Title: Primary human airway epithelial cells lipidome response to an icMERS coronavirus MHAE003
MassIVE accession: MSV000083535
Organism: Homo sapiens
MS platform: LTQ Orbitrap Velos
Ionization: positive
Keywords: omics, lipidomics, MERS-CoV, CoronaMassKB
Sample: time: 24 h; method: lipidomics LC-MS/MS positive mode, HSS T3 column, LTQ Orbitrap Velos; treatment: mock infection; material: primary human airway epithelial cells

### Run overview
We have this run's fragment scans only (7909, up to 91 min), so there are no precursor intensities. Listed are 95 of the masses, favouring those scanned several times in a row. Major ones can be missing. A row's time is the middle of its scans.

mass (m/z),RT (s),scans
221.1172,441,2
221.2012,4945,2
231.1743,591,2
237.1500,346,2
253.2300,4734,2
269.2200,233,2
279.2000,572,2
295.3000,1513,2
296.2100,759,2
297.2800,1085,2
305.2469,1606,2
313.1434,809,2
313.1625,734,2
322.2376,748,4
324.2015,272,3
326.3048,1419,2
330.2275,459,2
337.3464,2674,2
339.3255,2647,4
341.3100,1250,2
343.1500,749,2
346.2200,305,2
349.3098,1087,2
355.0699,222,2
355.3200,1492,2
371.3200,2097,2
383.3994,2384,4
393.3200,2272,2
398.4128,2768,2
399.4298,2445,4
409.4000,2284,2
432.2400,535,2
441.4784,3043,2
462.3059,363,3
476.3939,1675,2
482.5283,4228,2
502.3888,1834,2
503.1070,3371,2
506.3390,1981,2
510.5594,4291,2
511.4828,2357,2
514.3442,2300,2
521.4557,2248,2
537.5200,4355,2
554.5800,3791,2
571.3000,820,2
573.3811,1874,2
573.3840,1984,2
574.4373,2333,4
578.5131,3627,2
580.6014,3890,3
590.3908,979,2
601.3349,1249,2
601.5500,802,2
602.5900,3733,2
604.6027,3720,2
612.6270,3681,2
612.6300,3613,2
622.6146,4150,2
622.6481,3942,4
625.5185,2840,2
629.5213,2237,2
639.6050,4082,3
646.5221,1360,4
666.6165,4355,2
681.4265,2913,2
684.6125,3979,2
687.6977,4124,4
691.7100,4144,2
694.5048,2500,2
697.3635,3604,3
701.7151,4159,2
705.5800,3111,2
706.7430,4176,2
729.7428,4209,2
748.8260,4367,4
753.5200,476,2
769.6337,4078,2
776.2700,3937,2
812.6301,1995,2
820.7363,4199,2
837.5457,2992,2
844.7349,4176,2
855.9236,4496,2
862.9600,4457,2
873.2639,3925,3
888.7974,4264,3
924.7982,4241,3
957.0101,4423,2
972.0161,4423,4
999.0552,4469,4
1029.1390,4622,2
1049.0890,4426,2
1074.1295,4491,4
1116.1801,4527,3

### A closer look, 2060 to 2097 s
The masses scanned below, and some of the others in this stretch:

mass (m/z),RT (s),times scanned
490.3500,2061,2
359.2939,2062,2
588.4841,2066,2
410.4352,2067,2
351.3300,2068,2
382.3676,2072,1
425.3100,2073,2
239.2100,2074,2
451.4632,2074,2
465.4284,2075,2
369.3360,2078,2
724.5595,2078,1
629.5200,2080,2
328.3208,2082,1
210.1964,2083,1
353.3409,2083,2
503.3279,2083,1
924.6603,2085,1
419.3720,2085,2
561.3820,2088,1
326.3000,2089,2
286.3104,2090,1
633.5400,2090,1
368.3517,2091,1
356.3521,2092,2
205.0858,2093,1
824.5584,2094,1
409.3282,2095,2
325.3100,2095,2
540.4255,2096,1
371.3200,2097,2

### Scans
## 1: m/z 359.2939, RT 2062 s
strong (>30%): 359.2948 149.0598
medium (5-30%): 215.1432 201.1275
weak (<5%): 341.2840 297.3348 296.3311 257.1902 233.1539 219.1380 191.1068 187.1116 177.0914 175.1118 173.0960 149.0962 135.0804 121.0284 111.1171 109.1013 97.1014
Formula only (level 4): ion C24H39O2+; adduct uncertain.
Peak assignments: 97.1014 = C7H13+; 109.1013 = C8H13+; 111.1171 = C8H15+; 121.0284 = C7H5O2+; 135.0804 = C9H11O+; 149.0598 = C9H9O2+; 149.0962 = C10H13O+; 173.0960 = C12H13O+; 175.1118 = C12H15O+; 177.0914 = C11H13O2+; 187.1116 = C13H15O+; 191.1068 = C12H15O2+; 201.1275 = C14H17O+; 215.1432 = C15H19O+; 219.1380 = C14H19O2+; 233.1539 = C15H21O2+; 257.1902 = C18H25O+; 341.2840 = C24H37O+ loss of H2O; 359.2948 = C24H39O2+ (precursor)

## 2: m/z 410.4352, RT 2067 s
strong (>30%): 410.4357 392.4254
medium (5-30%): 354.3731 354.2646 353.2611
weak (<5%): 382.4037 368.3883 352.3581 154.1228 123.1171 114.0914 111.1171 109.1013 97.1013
Likely formula C27H55NO ([M+H]+, ion C27H56NO+). Estimated probability 0.86.
Peak assignments: 97.1013 = C7H13+; 109.1013 = C8H13+; 111.1171 = C8H15+; 114.0914 = C6H12NO+; 123.1171 = C9H15+; 352.3581 = C23H46NO+ loss of C4H10; 354.3731 = C23H48NO+ loss of C4H8; 368.3883 = C24H50NO+ loss of C3H6; 382.4037 = C25H52NO+ loss of C2H4; 392.4254 = C27H54N+ loss of H2O; 410.4357 = C27H56NO+ (precursor)

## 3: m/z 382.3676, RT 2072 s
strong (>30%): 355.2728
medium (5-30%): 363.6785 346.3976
Tentative composition C24H48NO2+. Some main peaks are unassigned, so the spectrum may be mixed.

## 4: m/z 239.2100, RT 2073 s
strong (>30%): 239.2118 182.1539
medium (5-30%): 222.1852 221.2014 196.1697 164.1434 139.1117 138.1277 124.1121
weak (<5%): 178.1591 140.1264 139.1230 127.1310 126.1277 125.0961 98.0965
Composition C14H27N2O+; not identified further. Estimated probability 0.95.
Peak assignments: 98.0965 = C6H12N+; 124.1121 = C8H14N+; 125.0961 = C8H13O+; 126.1277 = C8H16N+; 138.1277 = C9H16N+; 139.1117 = C9H15O+; 139.1230 = C8H15N2+; 164.1434 = C11H18N+ loss of C3H9NO; 178.1591 = C12H20N+ loss of C2H7NO; 182.1539 = C11H20NO+ loss of C3H7N; 196.1697 = C12H22NO+ loss of C2H5N; 221.2014 = C14H25N2+ loss of H2O; 222.1852 = C14H24NO+ loss of NH3; 239.2118 = C14H27N2O+ (precursor)

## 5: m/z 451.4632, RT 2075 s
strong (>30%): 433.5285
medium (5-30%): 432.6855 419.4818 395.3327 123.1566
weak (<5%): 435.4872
Composition C29H59N2O+; not identified further. This scan alone may not settle the call. Some main peaks are unassigned, so the spectrum may be mixed.

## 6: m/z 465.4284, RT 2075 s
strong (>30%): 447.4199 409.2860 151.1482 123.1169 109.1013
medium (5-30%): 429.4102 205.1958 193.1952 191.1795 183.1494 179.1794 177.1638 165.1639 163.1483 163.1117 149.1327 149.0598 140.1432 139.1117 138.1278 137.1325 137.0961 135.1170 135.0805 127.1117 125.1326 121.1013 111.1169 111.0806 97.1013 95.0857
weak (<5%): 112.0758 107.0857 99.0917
Composition C30H57O3+; not identified further. Estimated probability 0.97.
Peak assignments: 95.0857 = C7H11+; 97.1013 = C7H13+; 107.0857 = C8H11+; 109.1013 = C8H13+; 111.0806 = C7H11O+; 111.1169 = C8H15+; 121.1013 = C9H13+; 123.1169 = C9H15+; 125.1326 = C9H17+; 127.1117 = C8H15O+; 135.0805 = C9H11O+; 135.1170 = C10H15+; 137.0961 = C9H13O+; 137.1325 = C10H17+; 139.1117 = C9H15O+; 149.1327 = C11H17+; 151.1482 = C11H19+; 163.1117 = C11H15O+; 163.1483 = C12H19+; 165.1639 = C12H21+; 177.1638 = C13H21+; 179.1794 = C13H23+; 191.1795 = C14H23+; 193.1952 = C14H25+; 205.1958 = C15H25+; 429.4102 = C30H53O+ loss of 2 H2O; 447.4199 = C30H55O2+ loss of H2O

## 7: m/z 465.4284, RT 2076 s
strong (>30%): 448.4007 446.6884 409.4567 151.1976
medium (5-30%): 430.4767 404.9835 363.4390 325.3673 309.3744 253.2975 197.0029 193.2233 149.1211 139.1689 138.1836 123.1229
Composition C30H57O3+; not identified further. This scan alone may not settle the call.

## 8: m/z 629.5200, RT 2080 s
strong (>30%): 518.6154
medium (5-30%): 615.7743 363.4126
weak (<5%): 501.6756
Likely inorganic or metal-containing ion. This scan alone may not settle the call. Estimated probability 0.78.

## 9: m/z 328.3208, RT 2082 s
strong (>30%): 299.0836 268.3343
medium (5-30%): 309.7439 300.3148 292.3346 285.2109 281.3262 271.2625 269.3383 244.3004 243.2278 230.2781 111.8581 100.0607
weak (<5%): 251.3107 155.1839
Composition C20H42NO2+; not identified further. Some main peaks are unassigned, so the spectrum may be mixed.

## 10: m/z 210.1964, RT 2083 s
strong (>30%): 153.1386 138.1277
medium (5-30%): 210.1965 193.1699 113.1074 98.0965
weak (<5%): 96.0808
Likely formula C12H23N3 ([M+H]+, ion C12H24N3+). Estimated probability 0.85.
Peak assignments: 96.0808 = C6H10N+; 98.0965 = C6H12N+; 113.1074 = C6H13N2+ loss of C6H11N; 138.1277 = C9H16N+ loss of C3H8N2; 153.1386 = C9H17N2+ loss of C3H7N; 193.1699 = C12H21N2+ loss of NH3; 210.1965 = C12H24N3+ (precursor)

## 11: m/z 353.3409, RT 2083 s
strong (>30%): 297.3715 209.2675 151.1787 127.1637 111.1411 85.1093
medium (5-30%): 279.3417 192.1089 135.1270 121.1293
Composition C23H45O2+; not identified further. This scan alone may not settle the call. Some main peaks are unassigned, so the spectrum may be mixed.

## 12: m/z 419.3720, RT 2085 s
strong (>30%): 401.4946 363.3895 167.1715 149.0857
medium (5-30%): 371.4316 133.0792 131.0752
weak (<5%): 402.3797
Tentative composition C24H51O5+. This scan alone may not settle the call. Some main peaks are unassigned, so the spectrum may be mixed.

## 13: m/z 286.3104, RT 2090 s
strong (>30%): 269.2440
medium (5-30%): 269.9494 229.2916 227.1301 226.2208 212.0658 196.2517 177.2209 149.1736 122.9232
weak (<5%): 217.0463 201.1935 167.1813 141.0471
Tentative composition C18H40NO+. This scan alone may not settle the call. Some main peaks are unassigned, so the spectrum may be mixed.

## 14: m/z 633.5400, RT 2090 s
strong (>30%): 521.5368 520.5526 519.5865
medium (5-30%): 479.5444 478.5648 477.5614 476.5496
Likely inorganic or metal-containing ion. This scan alone may not settle the call. Estimated probability 0.75.

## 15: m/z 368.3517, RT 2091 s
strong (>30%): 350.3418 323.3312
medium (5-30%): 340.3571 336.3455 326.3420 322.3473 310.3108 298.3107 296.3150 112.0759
Tentative composition C23H46NO2+. This scan alone may not settle the call. Estimated probability 0.72.
Peak assignments: 298.3107 = C19H40NO+ loss of C4H6O; 310.3108 = C20H40NO+ loss of C3H6O; 322.3473 = C22H44N+ loss of CH2O2; 323.3312 = C22H43O+ loss of CH3NO; 326.3420 = C21H44NO+ loss of C2H2O; 340.3571 = C22H46NO+ loss of CO; 350.3418 = C23H44NO+ loss of H2O

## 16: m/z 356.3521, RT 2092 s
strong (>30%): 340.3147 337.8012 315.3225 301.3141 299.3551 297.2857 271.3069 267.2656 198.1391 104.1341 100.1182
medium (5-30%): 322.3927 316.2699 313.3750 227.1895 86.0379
Tentative composition C22H46NO2+. Some main peaks are unassigned, so the spectrum may be mixed.

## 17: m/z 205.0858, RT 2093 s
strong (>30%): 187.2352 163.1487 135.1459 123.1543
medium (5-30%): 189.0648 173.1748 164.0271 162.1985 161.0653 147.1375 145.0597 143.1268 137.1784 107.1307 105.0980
No formula scored well. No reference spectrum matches.

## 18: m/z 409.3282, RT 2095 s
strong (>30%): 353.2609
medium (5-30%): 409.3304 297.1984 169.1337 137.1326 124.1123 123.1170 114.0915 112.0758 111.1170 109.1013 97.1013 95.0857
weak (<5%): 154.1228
Tentative composition C25H45O4+. This spectrum alone may not be enough to confirm it. Some main peaks are unassigned, so the spectrum may be mixed.

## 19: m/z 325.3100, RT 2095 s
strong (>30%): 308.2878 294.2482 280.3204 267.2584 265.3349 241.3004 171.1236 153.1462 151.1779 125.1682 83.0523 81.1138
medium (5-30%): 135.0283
Composition C21H41O2+; not identified further. This scan alone may not settle the call. Some main peaks are unassigned, so the spectrum may be mixed.

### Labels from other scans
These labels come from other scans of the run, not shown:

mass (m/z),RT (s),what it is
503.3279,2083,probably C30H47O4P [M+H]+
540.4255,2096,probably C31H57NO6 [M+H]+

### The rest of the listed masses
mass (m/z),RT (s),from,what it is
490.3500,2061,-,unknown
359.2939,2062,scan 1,C24H39O2+
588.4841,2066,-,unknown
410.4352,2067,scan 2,probably C27H55NO [M+H]+
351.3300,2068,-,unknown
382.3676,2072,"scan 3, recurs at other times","tentatively C24H48NO2+ (the spectrum may be mixed) (perhaps background, or a peak's tail)"
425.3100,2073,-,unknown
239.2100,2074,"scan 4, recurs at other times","C14H27N2O+ (perhaps background, or a peak's tail)"
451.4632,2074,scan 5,probably C29H59N2O+ (the spectrum may be mixed)
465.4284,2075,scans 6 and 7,C30H57O3+
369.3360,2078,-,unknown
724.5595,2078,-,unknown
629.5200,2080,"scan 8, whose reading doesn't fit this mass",unknown
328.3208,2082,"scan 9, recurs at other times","probably C20H42NO2+ (the spectrum may be mixed) (perhaps background, or a peak's tail)"
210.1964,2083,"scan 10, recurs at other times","probably C12H23N3 [M+H]+ (perhaps background, or a peak's tail)"
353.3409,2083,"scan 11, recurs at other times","probably C23H45O2+ (the spectrum may be mixed) (perhaps background, or a peak's tail)"
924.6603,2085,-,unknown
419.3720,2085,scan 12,tentatively C24H51O5+ (the spectrum may be mixed)
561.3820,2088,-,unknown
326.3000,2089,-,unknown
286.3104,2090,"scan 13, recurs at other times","tentatively C18H40NO+ (the spectrum may be mixed) (perhaps background, or a peak's tail)"
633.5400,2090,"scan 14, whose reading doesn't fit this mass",unknown
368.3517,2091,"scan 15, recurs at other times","tentatively C23H46NO2+ (perhaps background, or a peak's tail)"
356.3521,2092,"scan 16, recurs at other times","tentatively C22H46NO2+ (the spectrum may be mixed) (perhaps background, or a peak's tail)"
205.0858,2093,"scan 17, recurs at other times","unknown (perhaps background, or a peak's tail)"
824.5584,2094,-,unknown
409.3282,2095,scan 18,tentatively C25H45O4+ (the spectrum may be mixed)
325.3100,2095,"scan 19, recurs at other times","probably C21H41O2+ (the spectrum may be mixed) (perhaps background, or a peak's tail)"
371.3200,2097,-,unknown